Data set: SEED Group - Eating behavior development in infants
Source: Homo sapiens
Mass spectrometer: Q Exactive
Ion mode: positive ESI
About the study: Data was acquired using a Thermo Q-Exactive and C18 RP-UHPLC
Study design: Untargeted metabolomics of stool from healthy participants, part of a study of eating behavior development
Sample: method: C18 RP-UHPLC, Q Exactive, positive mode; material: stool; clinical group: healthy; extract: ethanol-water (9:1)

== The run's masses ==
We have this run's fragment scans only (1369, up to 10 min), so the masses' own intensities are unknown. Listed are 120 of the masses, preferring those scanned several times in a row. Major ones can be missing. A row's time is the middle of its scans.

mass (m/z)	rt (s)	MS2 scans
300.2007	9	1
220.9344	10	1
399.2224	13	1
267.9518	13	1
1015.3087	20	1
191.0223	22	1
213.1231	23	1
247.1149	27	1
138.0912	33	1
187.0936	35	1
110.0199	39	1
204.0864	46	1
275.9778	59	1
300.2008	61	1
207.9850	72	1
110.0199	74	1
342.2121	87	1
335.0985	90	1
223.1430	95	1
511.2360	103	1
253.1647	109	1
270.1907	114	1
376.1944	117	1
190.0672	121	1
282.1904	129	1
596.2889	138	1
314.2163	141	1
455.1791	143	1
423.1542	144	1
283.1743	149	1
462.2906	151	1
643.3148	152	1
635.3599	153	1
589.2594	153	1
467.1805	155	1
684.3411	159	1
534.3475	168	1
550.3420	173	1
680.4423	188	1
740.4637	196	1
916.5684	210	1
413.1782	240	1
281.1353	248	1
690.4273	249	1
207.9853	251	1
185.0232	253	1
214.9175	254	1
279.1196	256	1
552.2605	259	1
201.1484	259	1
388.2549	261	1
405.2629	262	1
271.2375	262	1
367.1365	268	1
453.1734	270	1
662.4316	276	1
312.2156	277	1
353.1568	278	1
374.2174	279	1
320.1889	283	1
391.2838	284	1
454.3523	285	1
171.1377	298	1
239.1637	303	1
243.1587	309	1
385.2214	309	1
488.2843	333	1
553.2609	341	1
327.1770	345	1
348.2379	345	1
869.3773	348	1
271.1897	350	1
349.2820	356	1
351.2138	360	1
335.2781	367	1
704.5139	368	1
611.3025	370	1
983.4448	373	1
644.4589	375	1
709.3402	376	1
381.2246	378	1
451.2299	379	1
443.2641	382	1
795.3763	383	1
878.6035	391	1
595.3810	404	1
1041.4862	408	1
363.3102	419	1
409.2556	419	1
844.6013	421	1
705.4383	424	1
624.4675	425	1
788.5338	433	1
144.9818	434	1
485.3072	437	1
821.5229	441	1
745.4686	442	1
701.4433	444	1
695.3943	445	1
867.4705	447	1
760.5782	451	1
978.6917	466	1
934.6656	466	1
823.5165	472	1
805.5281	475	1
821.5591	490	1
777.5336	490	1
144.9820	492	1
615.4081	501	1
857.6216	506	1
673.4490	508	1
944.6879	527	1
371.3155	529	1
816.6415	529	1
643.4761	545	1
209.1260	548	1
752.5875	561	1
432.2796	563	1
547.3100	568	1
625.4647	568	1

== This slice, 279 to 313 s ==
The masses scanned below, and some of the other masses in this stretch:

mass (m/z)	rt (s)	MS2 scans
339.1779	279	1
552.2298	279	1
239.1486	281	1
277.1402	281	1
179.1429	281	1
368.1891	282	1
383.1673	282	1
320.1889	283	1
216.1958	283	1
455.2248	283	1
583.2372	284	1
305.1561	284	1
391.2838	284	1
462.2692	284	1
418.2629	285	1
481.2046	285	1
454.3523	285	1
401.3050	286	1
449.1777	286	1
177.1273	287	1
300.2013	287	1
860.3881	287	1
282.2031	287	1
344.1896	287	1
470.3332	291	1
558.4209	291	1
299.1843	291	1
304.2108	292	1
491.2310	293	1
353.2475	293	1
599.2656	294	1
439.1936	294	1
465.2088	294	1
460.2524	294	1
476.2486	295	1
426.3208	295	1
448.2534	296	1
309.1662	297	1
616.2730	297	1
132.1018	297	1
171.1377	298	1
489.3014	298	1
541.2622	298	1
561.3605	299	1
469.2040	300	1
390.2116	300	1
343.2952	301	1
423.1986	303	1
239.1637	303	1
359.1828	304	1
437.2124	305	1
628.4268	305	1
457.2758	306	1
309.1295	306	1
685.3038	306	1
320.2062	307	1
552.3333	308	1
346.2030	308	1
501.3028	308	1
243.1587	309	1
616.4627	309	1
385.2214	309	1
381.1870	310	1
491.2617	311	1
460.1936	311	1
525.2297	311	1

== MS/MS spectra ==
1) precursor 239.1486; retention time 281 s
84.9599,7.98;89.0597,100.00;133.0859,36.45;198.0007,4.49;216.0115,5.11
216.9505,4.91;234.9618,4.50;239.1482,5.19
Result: [M+H]+ of C10H22O6, probably pentaethylene glycol, OCCOCCOCCOCCOCCO. Estimated probability 0.86.
Structure candidates for C10H22O6 [M+H]+, most likely first: pentaethylene glycol, OCCOCCOCCOCCOCCO: 0.86 | other: 0.14
Peak assignments: 89.0597 C4H9O2+ | 239.1482 C10H23O6+ precursor

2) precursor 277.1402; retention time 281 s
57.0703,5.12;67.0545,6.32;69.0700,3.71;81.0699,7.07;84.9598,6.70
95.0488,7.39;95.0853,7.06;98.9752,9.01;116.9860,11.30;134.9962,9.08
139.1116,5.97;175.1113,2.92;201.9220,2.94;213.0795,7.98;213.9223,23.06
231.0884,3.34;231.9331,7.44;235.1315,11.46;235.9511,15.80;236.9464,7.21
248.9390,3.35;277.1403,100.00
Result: Ion formula C14H22NaO4+; adduct and structure open. This scan alone may not settle the call.

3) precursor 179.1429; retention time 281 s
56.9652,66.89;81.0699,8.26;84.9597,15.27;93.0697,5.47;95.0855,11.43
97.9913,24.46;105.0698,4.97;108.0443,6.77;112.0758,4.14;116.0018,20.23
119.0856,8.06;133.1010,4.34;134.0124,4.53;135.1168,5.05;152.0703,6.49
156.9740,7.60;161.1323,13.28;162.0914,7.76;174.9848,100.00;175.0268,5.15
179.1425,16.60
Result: Ion formula C12H19O+; adduct and structure open. This scan alone may not settle the call. Some main peaks are unassigned, so the spectrum may be mixed.

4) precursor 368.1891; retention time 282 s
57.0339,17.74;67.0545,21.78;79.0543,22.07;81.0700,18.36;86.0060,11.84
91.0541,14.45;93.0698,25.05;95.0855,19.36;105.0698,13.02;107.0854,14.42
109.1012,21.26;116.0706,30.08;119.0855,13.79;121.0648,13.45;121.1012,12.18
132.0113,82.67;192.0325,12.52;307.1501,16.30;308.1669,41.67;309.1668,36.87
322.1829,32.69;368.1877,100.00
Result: Likely formula C19H29NO4S ([M+H]+, ion C19H30NO4S+). Estimated probability 0.83.
Peak assignments: 57.0339 C3H5O+ | 67.0545 C5H7+ | 79.0543 C6H7+ | 81.0700 C6H9+ | 86.0060 C3H4NS+ | 91.0541 C7H7+ | 93.0698 C7H9+ | 95.0855 C7H11+ | 105.0698 C8H9+ | 107.0854 C8H11+ | 109.1012 C8H13+ | 116.0706 C5H10NO2+ | 119.0855 C9H11+ | 121.0648 C8H9O+ | 121.1012 C9H13+ | 132.0113 C4H6NO2S+ | 192.0325 C6H10NO4S+ | 308.1669 C17H26NO2S+ (loss of C2H4O2) | 322.1829 C18H28NO2S+ (loss of CH2O2) | 368.1877 C19H30NO4S+ precursor

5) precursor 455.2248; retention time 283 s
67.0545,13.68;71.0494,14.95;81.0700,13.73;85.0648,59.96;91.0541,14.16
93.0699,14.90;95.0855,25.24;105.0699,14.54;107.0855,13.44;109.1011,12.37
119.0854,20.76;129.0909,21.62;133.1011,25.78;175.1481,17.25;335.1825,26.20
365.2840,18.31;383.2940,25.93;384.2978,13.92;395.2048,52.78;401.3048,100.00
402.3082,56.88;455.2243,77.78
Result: Likely formula C21H36O9 ([M+Na]+, ion C21H36NaO9+). Estimated probability 0.77.
Peak assignments: 67.0545 C5H7+ | 71.0494 C4H7O+ | 81.0700 C6H9+ | 85.0648 C5H9O+ | 91.0541 C7H7+ | 93.0699 C7H9+ | 95.0855 C7H11+ | 105.0699 C8H9+ | 107.0855 C8H11+ | 109.1011 C8H13+ | 119.0854 C9H11+ | 129.0909 C7H13O2+ | 175.1481 C13H19+ | 335.1825 C17H28NaO5+ | 395.2048 C19H32NaO7+ (loss of C2H4O2) | 455.2243 C21H36NaO9+ precursor

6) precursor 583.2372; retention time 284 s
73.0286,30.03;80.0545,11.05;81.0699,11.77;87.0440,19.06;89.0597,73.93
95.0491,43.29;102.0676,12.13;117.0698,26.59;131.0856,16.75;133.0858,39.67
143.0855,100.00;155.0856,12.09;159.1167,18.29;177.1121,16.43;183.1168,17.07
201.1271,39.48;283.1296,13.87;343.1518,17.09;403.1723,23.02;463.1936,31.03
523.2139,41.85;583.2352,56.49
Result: Best ion formula, uncertain: C26H40NaO13+. This scan alone may not settle the call. Estimated probability 0.72.
Peak assignments: 73.0286 C3H5O2+ | 81.0699 C6H9+ | 87.0440 C4H7O2+ | 89.0597 C4H9O2+ | 95.0491 C6H7O+ | 117.0698 C9H9+ | 131.0856 C10H11+ | 143.0855 C11H11+ | 155.0856 C12H11+ | 159.1167 C12H15+ | 177.1121 C8H17O4+ | 183.1168 C14H15+ | 201.1271 C14H17O+ | 283.1296 C16H20NaO3+ | 343.1518 C18H24NaO5+ | 403.1723 C20H28NaO7+ | 463.1936 C22H32NaO9+ | 523.2139 C24H36NaO11+ (loss of C2H4O2) | 583.2352 C26H40NaO13+ precursor

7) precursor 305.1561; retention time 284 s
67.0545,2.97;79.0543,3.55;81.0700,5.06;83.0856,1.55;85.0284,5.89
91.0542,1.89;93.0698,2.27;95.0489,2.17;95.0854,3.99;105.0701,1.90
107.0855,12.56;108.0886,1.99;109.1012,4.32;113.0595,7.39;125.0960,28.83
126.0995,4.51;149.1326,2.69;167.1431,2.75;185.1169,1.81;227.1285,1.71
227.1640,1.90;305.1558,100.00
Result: [M+Na]+ of C12H26O7; a weak lead is Hexaethylene glycol, OCCOCCOCCOCCOCCOCCO or something close to it. Another ion of the same compound would help confirm this. Estimated probability 0.56.
Peak assignments: 67.0545 C5H7+ | 79.0543 C6H7+ | 81.0700 C6H9+ | 83.0856 C6H11+ | 85.0284 C4H5O2+ | 91.0542 C7H7+ | 93.0698 C7H9+ | 95.0489 C6H7O+ | 95.0854 C7H11+ | 105.0701 C8H9+ | 107.0855 C8H11+ | 109.1012 C8H13+ | 113.0595 C6H9O2+ | 125.0960 C8H13O+ | 149.1326 C11H17+ | 167.1431 C11H19O+ | 185.1169 C10H17O3+ | 227.1285 C12H19O4+ | 305.1558 C12H26NaO7+ precursor

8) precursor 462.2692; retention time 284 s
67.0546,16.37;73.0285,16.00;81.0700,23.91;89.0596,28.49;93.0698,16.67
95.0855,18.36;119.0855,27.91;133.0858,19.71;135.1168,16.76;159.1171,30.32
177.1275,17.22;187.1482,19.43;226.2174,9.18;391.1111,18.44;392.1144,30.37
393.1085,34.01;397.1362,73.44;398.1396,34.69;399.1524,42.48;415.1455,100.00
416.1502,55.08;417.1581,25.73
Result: Best ion formula, uncertain: C22H40NO9+. Another ion of the same compound would help confirm this. Some main peaks are unassigned, so the spectrum may be mixed.

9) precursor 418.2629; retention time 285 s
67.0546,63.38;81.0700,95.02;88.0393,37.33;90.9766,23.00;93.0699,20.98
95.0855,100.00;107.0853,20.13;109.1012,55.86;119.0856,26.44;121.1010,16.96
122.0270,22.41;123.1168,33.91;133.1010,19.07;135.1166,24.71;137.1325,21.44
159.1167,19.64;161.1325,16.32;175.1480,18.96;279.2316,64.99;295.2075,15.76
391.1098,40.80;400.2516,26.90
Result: Likely formula C21H39NO5S ([M+H]+, ion C21H40NO5S+). Estimated probability 0.88.
Structure candidates for C21H39NO5S [M+H]+, most likely first: CCCCCC(O)C(CC=CCCCCCCCC(=O)O)SCC(N)C(=O)O (in silico): 0.12 | other: 0.88
Peak assignments: 67.0546 C5H7+ | 81.0700 C6H9+ | 88.0393 C3H6NO2+ | 93.0699 C7H9+ | 95.0855 C7H11+ | 107.0853 C8H11+ | 109.1012 C8H13+ | 119.0856 C9H11+ | 121.1010 C9H13+ | 122.0270 C3H8NO2S+ | 123.1168 C9H15+ | 135.1166 C10H15+ | 137.1325 C10H17+ | 159.1167 C12H15+ | 161.1325 C12H17+ | 175.1480 C13H19+ | 279.2316 C18H31O2+ | 400.2516 C21H38NO4S+ (loss of H2O)

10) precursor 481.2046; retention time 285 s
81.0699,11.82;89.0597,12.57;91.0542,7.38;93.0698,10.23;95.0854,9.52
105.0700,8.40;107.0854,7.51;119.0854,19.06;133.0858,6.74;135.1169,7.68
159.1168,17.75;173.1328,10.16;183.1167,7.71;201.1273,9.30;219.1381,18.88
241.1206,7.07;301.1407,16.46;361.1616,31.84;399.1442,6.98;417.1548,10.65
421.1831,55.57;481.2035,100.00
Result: Likely formula C22H34O10 ([M+Na]+, ion C22H34NaO10+). Estimated probability 0.83.
Peak assignments: 81.0699 C6H9+ | 89.0597 C4H9O2+ | 91.0542 C7H7+ | 93.0698 C7H9+ | 95.0854 C7H11+ | 105.0700 C8H9+ | 107.0854 C8H11+ | 119.0854 C9H11+ | 135.1169 C10H15+ | 159.1168 C12H15+ | 173.1328 C13H17+ | 183.1167 C14H15+ | 201.1273 C14H17O+ | 219.1381 C14H19O2+ | 241.1206 C14H18NaO2+ | 301.1407 C16H22NaO4+ | 361.1616 C18H26NaO6+ | 421.1831 C20H30NaO8+ (loss of C2H4O2) | 481.2035 C22H34NaO10+ precursor

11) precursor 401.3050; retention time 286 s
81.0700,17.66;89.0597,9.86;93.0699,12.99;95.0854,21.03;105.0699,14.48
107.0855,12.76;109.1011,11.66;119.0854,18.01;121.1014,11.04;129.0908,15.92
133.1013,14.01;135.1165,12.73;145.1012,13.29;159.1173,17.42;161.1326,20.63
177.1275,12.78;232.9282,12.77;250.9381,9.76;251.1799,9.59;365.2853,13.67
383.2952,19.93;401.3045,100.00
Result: Precursor loses H2O to 383.2952, 2 H2O to 365.2853. Small ions: 161.1326 C12H17+, 159.1173 C12H15+, 145.1012 C11H13+, 135.1165 C10H15+, 129.0908 C7H13O2+, 121.1014 C9H13+, 119.0854 C9H11+, 109.1011 C8H13+, 107.0855 C8H11+, 105.0699 C8H9+, 95.0854 C7H11+, 93.0699 C7H9+, 89.0597 C4H9O2+, 81.0700 C6H9+.

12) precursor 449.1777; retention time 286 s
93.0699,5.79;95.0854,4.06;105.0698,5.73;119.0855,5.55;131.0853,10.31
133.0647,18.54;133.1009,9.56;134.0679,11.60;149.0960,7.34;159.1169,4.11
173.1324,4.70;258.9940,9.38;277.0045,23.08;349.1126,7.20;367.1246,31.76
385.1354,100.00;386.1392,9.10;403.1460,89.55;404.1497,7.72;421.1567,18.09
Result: Small ions: 149.0960 C10H13O+, 131.0853 C10H11+, 119.0855 C9H11+, 105.0698 C8H9+, 93.0699 C7H9+.

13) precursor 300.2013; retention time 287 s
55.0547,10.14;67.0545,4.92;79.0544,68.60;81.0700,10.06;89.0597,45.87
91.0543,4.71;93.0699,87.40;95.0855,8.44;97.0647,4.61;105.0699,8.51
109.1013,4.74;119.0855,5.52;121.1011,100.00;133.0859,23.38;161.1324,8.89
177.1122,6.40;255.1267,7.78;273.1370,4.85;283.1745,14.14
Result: Comes out with scan 7, and together they fit one molecule, C12H26O7, as [M+Na]+ there and [M+NH4]+ here. Tentatively Hexaethylene glycol, OCCOCCOCCOCCOCCOCCO (C12H26O7, [M+NH4]+). This scan alone may not settle the call. Estimated probability 0.54.
Structure candidates for C12H26O7 [M+NH4]+, most likely first: Hexaethylene glycol, OCCOCCOCCOCCOCCOCCO: 0.54 | other: 0.46
Peak assignments: 55.0547 C4H7+ | 67.0545 C5H7+ | 79.0544 C6H7+ | 81.0700 C6H9+ | 89.0597 C4H9O2+ | 91.0543 C7H7+ | 93.0699 C7H9+ | 95.0855 C7H11+ | 97.0647 C6H9O+ | 105.0699 C8H9+ | 109.1013 C8H13+ | 119.0855 C9H11+ | 121.1011 C9H13+ | 283.1745 C12H27O7+ (loss of NH3)

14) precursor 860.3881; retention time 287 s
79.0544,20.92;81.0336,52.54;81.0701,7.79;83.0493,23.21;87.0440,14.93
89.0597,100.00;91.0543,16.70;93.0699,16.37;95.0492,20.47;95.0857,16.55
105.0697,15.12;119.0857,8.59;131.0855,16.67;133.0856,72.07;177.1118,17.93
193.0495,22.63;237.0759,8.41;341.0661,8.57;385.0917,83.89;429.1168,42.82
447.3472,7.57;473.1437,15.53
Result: Likely formula C40H58O19 ([M+NH4]+, ion C40H62NO19+). Estimated probability 0.79.
Peak assignments: 79.0544 C6H7+ | 81.0336 C5H5O+ | 81.0701 C6H9+ | 83.0493 C5H7O+ | 87.0440 C4H7O2+ | 89.0597 C4H9O2+ | 91.0543 C7H7+ | 93.0699 C7H9+ | 95.0492 C6H7O+ | 95.0857 C7H11+ | 105.0697 C8H9+ | 119.0857 C9H11+ | 131.0855 C10H11+ | 177.1118 C8H17O4+ | 193.0495 C10H9O4+ | 237.0759 C12H13O5+ | 341.0661 C18H13O7+ | 385.0917 C20H17O8+ | 429.1168 C22H21O9+ | 447.3472 C28H47O4+ | 473.1437 C24H25O10+

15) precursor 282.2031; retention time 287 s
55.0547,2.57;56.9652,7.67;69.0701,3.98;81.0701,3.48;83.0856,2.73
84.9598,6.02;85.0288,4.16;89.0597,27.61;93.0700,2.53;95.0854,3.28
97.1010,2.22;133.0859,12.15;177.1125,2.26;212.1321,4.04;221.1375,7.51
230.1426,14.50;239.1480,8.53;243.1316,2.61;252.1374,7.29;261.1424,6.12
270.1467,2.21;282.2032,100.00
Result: Small ions: 97.1010 C7H13+, 89.0597 C4H9O2+, 83.0856 C6H11+, 81.0701 C6H9+, 69.0701 C5H9+, 55.0547 C4H7+.

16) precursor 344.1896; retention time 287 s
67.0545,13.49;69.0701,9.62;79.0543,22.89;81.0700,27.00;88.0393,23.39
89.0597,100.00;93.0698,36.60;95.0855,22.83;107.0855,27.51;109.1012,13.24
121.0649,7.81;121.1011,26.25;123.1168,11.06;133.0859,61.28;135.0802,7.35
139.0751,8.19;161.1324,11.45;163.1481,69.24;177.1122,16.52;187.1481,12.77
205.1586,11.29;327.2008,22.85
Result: Best ion formula, uncertain: C17H30NO4S+. Estimated probability 0.63.
Peak assignments: 67.0545 C5H7+ | 69.0701 C5H9+ | 79.0543 C6H7+ | 81.0700 C6H9+ | 88.0393 C3H6NO2+ | 93.0698 C7H9+ | 95.0855 C7H11+ | 107.0855 C8H11+ | 109.1012 C8H13+ | 121.0649 C8H9O+ | 121.1011 C9H13+ | 123.1168 C9H15+ | 135.0802 C9H11O+ | 139.0751 C8H11O2+ | 161.1324 C12H17+ | 163.1481 C12H19+ | 187.1481 C14H19+ | 205.1586 C14H21O+

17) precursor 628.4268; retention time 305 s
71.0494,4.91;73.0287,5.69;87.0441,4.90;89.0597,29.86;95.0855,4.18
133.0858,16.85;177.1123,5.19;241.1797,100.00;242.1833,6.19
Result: Likely formula C30H58O12 ([M+NH4]+, ion C30H62NO12+). Estimated probability 0.85.
Peak assignments: 71.0494 C4H7O+ | 73.0287 C3H5O2+ | 87.0441 C4H7O2+ | 89.0597 C4H9O2+ | 95.0855 C7H11+ | 177.1123 C8H17O4+ | 241.1797 C14H25O3+

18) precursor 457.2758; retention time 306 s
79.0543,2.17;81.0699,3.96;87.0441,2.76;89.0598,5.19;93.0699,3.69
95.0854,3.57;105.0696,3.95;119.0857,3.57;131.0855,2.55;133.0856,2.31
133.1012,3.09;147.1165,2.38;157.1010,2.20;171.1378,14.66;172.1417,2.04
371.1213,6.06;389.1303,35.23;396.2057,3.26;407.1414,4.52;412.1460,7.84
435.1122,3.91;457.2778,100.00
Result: Small ions: 171.1378 C10H19O2+, 157.1010 C12H13+, 147.1165 C11H15+, 131.0855 C10H11+, 119.0857 C9H11+, 105.0696 C8H9+, 95.0854 C7H11+, 93.0699 C7H9+, 89.0598 C4H9O2+, 87.0441 C4H7O2+, 81.0699 C6H9+, 79.0543 C6H7+.

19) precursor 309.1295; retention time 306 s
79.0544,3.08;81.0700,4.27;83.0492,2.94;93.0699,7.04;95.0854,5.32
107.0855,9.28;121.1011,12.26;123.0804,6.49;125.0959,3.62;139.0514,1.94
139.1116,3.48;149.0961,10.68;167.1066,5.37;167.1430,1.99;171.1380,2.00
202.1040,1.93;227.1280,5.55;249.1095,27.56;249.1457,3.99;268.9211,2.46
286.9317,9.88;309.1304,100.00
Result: Likely formula C14H22O6 ([M+Na]+, ion C14H22NaO6+). Estimated probability 0.72.
Peak assignments: 79.0544 C6H7+ | 81.0700 C6H9+ | 83.0492 C5H7O+ | 93.0699 C7H9+ | 95.0854 C7H11+ | 107.0855 C8H11+ | 121.1011 C9H13+ | 123.0804 C8H11O+ | 125.0959 C8H13O+ | 139.1116 C9H15O+ | 149.0961 C10H13O+ | 167.1066 C10H15O2+ | 167.1430 C11H19O+ | 171.1380 C10H19O2+ | 227.1280 C12H19O4+ (loss of C2H3NaO2) | 249.1095 C12H18NaO4+ (loss of C2H4O2) | 309.1304 C14H22NaO6+ precursor

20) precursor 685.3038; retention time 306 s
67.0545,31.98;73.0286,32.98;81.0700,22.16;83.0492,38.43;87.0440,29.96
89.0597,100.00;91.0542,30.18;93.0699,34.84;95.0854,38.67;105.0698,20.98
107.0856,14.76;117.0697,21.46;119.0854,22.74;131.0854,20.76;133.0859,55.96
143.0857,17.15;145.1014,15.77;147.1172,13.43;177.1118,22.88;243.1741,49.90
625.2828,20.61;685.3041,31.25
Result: Precursor loses C2H4O2 to 625.2828. Small ions: 147.1172 C11H15+, 145.1014 C11H13+, 143.0857 C11H11+, 131.0854 C10H11+, 119.0854 C9H11+, 117.0697 C9H9+, 107.0856 C8H11+, 105.0698 C8H9+, 95.0854 C7H11+, 93.0699 C7H9+, 91.0542 C7H7+, 89.0597 C4H9O2+, 87.0440 C4H7O2+, 83.0492 C5H7O+, 81.0700 C6H9+, 73.0286 C3H5O2+, 67.0545 C5H7+. Candidate ion formulas, none certain: C31H50NaO15+ 0.14; C26H54O18P+ 0.11.

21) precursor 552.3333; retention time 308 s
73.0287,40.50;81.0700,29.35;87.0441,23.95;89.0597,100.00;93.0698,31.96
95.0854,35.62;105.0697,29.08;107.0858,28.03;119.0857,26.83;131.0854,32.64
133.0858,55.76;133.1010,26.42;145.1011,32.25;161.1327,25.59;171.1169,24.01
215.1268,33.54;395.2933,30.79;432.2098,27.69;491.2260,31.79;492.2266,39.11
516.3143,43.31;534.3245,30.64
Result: Best ion formula, uncertain: C33H46NO6+. This scan alone may not settle the call. Estimated probability 0.78.
Peak assignments: 73.0287 C3H5O2+ | 81.0700 C6H9+ | 87.0441 C4H7O2+ | 93.0698 C7H9+ | 95.0854 C7H11+ | 105.0697 C8H9+ | 107.0858 C8H11+ | 119.0857 C9H11+ | 131.0854 C10H11+ | 145.1011 C11H13+ | 161.1327 C12H17+ | 171.1169 C13H15+ | 215.1268 C11H19O4+ | 395.2933 C27H39O2+

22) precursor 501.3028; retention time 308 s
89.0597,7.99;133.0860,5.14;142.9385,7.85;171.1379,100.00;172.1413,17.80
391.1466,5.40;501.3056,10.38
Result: Best ion formula, uncertain: C22H41N6O7+. The call may need more than this one scan. Estimated probability 0.59.
Peak assignments: 89.0597 C4H9O2+ | 171.1379 C10H19O2+ | 501.3056 C22H41N6O7+ precursor

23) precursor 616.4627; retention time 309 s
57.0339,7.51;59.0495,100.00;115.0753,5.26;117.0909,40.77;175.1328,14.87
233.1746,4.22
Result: [M+NH4]+ of C30H62O11, probably PPG (10), CC(O)COC(C)COC(C)COC(C)COC(C)COC(C)COC(C)COC(C)COC(C)COC(C)CO. Estimated probability 0.81. Likely class: Organooxygen compounds.
Structure candidates for C30H62O11 [M+NH4]+, most likely first: PPG (10), CC(O)COC(C)COC(C)COC(C)COC(C)COC(C)COC(C)COC(C)COC(C)COC(C)CO: 0.81 | CC(O)COC(C)COC(C)COC(C)COC(C)COCC(C)OCC(C)OCC(C)OCC(C)OCC(C)O: 0.06 | other: 0.13
Peak assignments: 57.0339 C3H5O+ | 59.0495 C3H7O+ | 115.0753 C6H11O2+ | 117.0909 C6H13O2+ | 175.1328 C9H19O3+ | 233.1746 C12H25O4+

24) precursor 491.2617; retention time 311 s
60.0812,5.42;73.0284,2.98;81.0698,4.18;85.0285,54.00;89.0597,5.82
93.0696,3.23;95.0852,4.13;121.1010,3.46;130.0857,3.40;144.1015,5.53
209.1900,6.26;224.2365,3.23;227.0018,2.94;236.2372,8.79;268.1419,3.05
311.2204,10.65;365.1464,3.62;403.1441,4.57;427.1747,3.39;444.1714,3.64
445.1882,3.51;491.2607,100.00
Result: Small ions: 144.1015 C7H14NO2+, 121.1010 C9H13+, 95.0852 C7H11+, 93.0696 C7H9+, 89.0597 C4H9O2+, 85.0285 C4H5O2+, 81.0698 C6H9+, 73.0284 C3H5O2+, 60.0812 C3H10N+.

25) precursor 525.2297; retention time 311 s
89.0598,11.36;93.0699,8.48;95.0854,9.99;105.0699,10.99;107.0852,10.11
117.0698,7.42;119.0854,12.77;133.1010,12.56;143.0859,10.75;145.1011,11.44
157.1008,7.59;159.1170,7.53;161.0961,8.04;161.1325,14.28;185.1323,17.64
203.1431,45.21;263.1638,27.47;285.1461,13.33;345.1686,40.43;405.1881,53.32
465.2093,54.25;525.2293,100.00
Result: Likely formula C24H38O11 ([M+Na]+, ion C24H38NaO11+). Estimated probability 0.75.
Peak assignments: 89.0598 C4H9O2+ | 93.0699 C7H9+ | 95.0854 C7H11+ | 105.0699 C8H9+ | 107.0852 C8H11+ | 117.0698 C9H9+ | 119.0854 C9H11+ | 143.0859 C11H11+ | 145.1011 C11H13+ | 157.1008 C12H13+ | 159.1170 C12H15+ | 161.0961 C11H13O+ | 161.1325 C12H17+ | 185.1323 C14H17+ | 203.1431 C14H19O+ | 263.1638 C16H23O3+ | 285.1461 C16H22NaO3+ | 405.1881 C20H30NaO7+ | 465.2093 C22H34NaO9+ (loss of C2H4O2) | 525.2293 C24H38NaO11+ precursor

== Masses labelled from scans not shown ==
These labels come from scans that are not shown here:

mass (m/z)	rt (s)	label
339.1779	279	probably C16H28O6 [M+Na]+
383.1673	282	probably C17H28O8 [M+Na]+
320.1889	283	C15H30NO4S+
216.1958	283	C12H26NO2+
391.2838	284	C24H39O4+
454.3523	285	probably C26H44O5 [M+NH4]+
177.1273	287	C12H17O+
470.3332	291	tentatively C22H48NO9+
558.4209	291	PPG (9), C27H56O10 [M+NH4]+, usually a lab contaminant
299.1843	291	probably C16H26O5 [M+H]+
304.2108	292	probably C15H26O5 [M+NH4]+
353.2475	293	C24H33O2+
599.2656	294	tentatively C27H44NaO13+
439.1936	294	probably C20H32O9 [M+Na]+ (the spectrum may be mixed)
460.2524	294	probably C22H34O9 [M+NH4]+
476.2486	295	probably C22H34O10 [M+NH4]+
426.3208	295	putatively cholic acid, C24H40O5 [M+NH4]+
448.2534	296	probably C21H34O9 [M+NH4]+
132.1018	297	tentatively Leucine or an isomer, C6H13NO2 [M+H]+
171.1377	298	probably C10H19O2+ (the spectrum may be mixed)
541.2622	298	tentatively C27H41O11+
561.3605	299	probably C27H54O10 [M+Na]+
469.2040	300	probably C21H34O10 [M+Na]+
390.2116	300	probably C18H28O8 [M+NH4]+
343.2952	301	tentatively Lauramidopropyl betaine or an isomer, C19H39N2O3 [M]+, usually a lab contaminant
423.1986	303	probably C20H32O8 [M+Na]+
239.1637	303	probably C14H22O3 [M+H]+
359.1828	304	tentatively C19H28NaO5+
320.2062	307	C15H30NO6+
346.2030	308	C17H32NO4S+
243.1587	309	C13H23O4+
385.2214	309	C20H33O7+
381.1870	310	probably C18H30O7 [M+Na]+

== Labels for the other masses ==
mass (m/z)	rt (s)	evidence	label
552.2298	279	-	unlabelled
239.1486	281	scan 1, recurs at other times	likely pentaethylene glycol, C10H22O6 [M+H]+, usually a lab contaminant (perhaps background, or a peak's tail)
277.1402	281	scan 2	probably C14H22NaO4+
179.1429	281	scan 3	probably C12H19O+ (the spectrum may be mixed)
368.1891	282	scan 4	probably C19H29NO4S [M+H]+
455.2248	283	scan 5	probably C21H36O9 [M+Na]+
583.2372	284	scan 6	tentatively C26H40NaO13+
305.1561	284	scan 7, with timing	probably [M+Na]+ of the molecule that gives 300.2013 (tentatively Hexaethylene glycol), usually a lab contaminant
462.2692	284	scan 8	tentatively C22H40NO9+ (the spectrum may be mixed)
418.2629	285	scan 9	probably C21H39NO5S [M+H]+
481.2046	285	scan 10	probably C22H34O10 [M+Na]+
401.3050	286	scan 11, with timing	probably [M+H-2H2O]+ of the molecule that gives 454.3523 (C26H44O5)
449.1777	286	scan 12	unlabelled
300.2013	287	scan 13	tentatively Hexaethylene glycol, C12H26O7 [M+NH4]+, usually a lab contaminant
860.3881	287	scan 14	probably C40H58O19 [M+NH4]+
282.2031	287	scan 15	unlabelled
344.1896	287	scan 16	tentatively C17H30NO4S+
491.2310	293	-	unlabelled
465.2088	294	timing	probably [M+Na]+ of the molecule that gives 460.2524 (C22H34O9)
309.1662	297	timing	probably [M+Na]+ of the molecule that gives 304.2108 (C15H26O5)
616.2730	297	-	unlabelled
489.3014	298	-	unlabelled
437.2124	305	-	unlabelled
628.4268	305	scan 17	probably C30H58O12 [M+NH4]+
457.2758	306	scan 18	unlabelled
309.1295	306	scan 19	probably C14H22O6 [M+Na]+
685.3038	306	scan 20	unlabelled
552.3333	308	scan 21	tentatively C33H46NO6+
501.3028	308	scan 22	tentatively C22H41N6O7+
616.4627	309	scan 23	likely PPG (10), C30H62O11 [M+NH4]+, usually a lab contaminant
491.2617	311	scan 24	unlabelled
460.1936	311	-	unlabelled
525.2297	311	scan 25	probably C24H38O11 [M+Na]+

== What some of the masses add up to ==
- At 285 s, 2 masses probably come from one molecule, C26H44O5: 454.3523 [M+NH4]+ and 401.3050 [M+H-2H2O]+.
- At 287 s, 2 masses probably come from one molecule, tentatively Hexaethylene glycol (C12H26O7), usually a lab contaminant: 300.2013 [M+NH4]+ and 305.1561 [M+Na]+.
- At 292 s, 2 masses probably come from one molecule, C15H26O5: 304.2108 [M+NH4]+ and 309.1662 [M+Na]+.
- At 294 s, 2 masses probably come from one molecule, C22H34O9: 460.2524 [M+NH4]+ and 465.2088 [M+Na]+.